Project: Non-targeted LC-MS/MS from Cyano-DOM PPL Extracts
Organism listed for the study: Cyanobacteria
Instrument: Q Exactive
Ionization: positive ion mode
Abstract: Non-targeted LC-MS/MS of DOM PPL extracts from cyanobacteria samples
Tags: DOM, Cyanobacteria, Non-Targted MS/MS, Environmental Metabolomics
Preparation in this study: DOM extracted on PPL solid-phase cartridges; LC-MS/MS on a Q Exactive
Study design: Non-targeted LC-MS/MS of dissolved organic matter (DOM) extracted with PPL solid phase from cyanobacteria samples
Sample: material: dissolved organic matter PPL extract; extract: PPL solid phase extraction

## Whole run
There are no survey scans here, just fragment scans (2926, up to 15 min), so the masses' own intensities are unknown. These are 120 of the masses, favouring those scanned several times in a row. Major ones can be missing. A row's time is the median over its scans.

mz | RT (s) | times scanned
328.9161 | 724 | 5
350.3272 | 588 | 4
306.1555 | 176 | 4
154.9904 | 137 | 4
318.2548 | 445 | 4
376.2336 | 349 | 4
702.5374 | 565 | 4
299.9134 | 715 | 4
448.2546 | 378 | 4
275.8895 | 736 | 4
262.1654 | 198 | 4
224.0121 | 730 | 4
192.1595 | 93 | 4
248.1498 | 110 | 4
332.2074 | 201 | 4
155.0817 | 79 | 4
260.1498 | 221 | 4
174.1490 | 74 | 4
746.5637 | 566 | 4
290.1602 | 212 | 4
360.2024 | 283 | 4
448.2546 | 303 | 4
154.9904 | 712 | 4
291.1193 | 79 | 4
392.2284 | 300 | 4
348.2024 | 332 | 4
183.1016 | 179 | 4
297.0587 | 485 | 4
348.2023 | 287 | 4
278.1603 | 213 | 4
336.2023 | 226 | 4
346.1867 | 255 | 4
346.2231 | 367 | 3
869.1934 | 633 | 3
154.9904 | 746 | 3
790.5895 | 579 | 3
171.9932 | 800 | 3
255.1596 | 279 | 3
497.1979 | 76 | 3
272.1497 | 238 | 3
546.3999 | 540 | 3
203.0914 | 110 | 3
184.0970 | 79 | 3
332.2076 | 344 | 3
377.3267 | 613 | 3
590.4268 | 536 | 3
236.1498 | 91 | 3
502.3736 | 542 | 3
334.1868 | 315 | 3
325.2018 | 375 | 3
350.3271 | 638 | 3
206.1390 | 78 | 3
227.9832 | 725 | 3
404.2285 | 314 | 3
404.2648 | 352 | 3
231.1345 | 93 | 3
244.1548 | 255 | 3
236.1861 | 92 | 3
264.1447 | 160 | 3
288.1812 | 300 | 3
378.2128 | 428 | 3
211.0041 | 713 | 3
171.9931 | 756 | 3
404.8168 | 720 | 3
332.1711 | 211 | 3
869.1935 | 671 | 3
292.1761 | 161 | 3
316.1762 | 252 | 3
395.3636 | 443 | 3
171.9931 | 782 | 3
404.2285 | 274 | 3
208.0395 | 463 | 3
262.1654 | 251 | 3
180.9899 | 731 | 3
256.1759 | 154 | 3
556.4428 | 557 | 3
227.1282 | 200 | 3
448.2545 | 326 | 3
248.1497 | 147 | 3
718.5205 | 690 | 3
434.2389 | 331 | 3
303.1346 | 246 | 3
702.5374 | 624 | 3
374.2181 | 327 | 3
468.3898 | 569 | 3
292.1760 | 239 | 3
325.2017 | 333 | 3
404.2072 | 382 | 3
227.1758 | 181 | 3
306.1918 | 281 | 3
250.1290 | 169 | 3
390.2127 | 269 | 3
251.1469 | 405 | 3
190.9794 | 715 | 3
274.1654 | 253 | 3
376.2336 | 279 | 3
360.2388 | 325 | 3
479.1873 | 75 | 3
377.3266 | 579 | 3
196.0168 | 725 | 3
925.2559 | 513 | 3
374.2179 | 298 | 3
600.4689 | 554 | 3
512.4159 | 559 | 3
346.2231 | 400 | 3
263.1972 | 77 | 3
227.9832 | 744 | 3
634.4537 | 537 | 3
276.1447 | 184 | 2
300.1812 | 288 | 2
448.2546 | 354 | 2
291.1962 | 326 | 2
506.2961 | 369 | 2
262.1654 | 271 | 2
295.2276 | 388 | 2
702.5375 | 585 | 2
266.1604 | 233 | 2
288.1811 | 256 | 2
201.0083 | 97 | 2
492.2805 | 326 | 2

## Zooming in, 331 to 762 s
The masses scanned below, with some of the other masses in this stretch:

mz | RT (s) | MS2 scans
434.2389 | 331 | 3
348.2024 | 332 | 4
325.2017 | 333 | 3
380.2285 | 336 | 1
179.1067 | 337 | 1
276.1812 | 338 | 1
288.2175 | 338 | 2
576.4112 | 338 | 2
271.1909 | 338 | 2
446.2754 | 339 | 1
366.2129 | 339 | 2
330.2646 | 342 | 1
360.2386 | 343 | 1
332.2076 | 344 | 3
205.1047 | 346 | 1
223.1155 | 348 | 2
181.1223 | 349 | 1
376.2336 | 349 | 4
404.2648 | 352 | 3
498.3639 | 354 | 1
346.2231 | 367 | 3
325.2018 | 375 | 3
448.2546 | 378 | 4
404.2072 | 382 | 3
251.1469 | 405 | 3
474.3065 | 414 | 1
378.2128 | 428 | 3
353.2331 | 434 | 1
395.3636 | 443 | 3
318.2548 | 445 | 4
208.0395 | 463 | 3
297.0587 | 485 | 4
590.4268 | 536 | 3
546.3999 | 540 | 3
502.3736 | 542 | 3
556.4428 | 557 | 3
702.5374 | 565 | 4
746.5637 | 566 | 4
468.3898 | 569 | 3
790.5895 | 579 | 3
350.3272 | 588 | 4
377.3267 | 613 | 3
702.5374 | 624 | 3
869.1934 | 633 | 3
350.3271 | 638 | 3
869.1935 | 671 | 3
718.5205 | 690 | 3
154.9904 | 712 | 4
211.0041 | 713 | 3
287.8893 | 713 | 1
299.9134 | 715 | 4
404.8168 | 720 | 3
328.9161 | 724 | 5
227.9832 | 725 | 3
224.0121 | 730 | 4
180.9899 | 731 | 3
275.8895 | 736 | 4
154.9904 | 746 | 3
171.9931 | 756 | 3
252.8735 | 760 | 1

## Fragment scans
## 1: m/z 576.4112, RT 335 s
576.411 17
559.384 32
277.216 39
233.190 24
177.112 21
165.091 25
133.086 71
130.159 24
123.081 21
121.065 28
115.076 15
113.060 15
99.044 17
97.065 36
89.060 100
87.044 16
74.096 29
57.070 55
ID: Composition C30H58NO9+; not identified further. Estimated probability 1.00.

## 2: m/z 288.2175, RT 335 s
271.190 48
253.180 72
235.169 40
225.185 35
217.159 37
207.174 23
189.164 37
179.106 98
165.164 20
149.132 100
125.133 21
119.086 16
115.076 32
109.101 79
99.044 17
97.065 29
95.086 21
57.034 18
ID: Composition C15H30NO4+; not identified further. Estimated probability 1.00.

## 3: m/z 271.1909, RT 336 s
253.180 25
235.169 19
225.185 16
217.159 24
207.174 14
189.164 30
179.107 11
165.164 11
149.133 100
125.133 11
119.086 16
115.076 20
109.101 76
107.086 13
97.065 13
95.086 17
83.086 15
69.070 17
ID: Composition C15H27O4+; not identified further. Estimated probability 1.00.

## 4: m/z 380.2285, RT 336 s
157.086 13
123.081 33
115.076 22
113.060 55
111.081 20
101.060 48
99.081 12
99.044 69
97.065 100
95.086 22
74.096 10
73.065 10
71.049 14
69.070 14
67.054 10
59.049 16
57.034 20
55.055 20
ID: Likely formula C17H30O8 ([M+NH4]+, ion C17H34NO8+). Estimated probability 0.97.

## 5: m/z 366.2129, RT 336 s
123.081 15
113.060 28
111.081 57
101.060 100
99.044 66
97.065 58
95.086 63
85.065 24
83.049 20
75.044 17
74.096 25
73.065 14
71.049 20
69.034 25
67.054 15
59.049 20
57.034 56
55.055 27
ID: Composition C16H32NO8+; not identified further. Estimated probability 0.97.

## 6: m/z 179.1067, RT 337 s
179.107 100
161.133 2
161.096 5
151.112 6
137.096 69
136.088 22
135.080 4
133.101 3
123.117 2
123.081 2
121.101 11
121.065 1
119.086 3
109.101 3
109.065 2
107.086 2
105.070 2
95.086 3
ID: Composition C11H15O2+; not identified further. Estimated probability 1.00.

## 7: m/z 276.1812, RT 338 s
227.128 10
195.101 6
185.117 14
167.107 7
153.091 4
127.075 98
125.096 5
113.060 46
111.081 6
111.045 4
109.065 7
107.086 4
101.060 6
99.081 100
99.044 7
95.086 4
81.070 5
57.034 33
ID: Composition C13H26NO5+; not identified further. Estimated probability 0.97.

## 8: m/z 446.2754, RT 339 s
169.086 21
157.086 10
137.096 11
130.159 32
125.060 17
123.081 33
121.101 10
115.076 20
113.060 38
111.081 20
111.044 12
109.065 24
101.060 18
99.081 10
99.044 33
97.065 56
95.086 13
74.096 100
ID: Composition C22H40NO8+; not identified further. Estimated probability 0.99.

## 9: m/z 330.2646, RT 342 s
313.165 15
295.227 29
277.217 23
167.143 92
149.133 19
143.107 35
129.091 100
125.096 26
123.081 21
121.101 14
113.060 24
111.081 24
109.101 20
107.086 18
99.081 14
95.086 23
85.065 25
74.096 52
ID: Composition C18H36NO4+; not identified further. Estimated probability 0.94.

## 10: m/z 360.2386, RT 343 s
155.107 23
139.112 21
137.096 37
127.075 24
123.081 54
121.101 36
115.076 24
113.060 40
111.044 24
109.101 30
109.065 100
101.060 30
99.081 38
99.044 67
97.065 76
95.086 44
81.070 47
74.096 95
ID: Composition C18H34NO6+; not identified further. Estimated probability 0.93.

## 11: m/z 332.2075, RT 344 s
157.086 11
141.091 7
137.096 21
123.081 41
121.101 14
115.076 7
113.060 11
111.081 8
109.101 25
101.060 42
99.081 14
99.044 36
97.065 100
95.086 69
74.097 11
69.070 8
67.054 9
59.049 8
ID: Likely formula C16H26O6 ([M+NH4]+, ion C16H30NO6+). Estimated probability 0.94.

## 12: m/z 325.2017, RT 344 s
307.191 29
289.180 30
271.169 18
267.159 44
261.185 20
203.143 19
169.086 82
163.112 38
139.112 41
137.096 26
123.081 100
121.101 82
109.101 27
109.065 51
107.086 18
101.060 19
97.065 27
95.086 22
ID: Composition C18H29O5+; not identified further. Estimated probability 0.99.

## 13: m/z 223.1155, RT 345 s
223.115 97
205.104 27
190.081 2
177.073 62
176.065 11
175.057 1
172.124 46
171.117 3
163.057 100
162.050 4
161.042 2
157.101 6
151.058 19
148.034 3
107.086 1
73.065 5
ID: Composition C13H19OS+; not identified further. Estimated probability 1.00. Class: Thiophenols.

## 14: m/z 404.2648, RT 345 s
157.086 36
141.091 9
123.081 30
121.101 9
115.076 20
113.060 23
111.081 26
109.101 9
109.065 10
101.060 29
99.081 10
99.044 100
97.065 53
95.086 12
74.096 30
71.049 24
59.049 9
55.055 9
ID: Composition C20H38NO7+; not identified further. Estimated probability 0.97.

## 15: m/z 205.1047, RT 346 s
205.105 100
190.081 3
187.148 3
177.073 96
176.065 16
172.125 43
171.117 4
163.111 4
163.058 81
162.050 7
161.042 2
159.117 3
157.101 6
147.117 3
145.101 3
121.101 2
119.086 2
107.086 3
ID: Composition C13H17S+; not identified further. Estimated probability 0.99.

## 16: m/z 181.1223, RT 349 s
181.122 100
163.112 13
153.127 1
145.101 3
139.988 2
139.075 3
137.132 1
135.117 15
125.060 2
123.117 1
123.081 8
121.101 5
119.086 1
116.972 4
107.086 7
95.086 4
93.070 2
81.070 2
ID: Neutral formula C11H16O2 ([M+H]+); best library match Dihydroactinidiolide, SMILES CC1(C)CCCC2(C)OC(=O)C=C12. Belongs to Organoheterocyclic compounds / Benzofurans.

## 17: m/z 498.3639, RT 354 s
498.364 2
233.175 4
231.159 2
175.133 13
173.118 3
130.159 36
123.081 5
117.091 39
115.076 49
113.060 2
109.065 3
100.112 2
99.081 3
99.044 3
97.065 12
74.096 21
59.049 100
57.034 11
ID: Composition C24H52NO9+; not identified further. Estimated probability 0.95. Class: Organooxygen compounds.

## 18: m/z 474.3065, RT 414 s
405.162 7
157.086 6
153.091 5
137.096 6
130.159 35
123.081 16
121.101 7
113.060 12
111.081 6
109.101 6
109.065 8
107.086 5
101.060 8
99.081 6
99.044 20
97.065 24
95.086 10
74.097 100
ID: Ion formula probably C24H44NO8+. Estimated probability 0.65.

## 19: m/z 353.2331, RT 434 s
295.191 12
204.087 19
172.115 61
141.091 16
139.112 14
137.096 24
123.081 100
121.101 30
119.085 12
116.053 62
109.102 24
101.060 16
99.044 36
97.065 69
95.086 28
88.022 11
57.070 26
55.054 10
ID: Likely formula C20H32O5 ([M+H]+, ion C20H33O5+). Estimated probability 0.70.

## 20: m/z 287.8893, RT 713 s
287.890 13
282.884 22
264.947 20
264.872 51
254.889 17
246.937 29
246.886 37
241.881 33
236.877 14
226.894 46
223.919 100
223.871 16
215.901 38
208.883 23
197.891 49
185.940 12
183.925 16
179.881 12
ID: Reads as inorganic or metal-containing ion. Estimated probability 0.80.

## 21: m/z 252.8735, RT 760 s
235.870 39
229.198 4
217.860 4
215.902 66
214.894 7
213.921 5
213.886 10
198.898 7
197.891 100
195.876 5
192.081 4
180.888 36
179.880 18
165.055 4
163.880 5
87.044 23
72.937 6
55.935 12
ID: Reads as inorganic or metal-containing ion. Estimated probability 0.65.

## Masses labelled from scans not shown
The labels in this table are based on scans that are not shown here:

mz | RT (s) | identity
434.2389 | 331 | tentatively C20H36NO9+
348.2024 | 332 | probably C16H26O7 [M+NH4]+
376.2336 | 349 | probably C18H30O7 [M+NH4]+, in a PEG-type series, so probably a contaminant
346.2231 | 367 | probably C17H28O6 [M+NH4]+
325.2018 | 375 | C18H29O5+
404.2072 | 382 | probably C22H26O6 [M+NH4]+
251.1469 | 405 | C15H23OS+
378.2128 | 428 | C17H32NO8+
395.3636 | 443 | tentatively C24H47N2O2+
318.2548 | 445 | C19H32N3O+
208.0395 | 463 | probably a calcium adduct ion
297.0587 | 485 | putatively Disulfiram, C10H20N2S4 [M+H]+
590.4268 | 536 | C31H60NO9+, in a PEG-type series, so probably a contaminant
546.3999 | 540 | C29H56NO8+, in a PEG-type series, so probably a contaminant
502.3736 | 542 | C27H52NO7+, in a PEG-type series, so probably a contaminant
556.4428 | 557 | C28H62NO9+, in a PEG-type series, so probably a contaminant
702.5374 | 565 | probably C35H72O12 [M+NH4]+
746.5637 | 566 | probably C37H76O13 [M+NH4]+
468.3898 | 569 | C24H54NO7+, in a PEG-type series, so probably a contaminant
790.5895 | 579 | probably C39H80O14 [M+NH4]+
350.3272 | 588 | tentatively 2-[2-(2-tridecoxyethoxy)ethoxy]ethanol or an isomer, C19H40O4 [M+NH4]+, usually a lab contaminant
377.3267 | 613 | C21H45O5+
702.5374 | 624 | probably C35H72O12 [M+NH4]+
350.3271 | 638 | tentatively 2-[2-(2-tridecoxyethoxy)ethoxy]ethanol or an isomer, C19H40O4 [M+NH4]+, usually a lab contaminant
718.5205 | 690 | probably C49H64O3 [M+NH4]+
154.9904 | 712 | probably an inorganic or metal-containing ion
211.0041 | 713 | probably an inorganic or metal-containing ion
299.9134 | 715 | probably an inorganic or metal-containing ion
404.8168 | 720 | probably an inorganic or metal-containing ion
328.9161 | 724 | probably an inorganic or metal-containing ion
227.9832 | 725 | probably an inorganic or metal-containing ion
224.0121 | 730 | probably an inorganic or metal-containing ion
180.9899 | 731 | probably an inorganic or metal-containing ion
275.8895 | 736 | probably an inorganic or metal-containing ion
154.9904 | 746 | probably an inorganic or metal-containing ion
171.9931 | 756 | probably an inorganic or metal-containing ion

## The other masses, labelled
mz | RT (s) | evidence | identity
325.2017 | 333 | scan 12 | C18H29O5+
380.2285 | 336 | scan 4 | probably C17H30O8 [M+NH4]+
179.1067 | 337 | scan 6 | C11H15O2+
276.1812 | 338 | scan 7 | C13H26NO5+
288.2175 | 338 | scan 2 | C15H30NO4+
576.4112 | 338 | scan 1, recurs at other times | C30H58NO9+ (perhaps background, or a peak's tail)
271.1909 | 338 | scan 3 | C15H27O4+
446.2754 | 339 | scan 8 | C22H40NO8+
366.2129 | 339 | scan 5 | C16H32NO8+
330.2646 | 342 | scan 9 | C18H36NO4+
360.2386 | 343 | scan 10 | C18H34NO6+
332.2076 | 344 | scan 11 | probably C16H26O6 [M+NH4]+, in a PEG-type series, so probably a contaminant
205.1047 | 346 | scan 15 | C13H17S+
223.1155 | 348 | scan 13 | C13H19OS+
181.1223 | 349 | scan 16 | putatively Dihydroactinidiolide, C11H16O2 [M+H]+
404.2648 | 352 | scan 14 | C20H38NO7+
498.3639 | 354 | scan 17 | C24H52NO9+
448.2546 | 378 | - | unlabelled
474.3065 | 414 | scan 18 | tentatively C24H44NO8+
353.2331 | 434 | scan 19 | probably C20H32O5 [M+H]+
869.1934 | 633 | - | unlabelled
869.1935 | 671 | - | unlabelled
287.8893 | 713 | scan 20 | probably an inorganic or metal-containing ion
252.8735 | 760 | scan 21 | probably an inorganic or metal-containing ion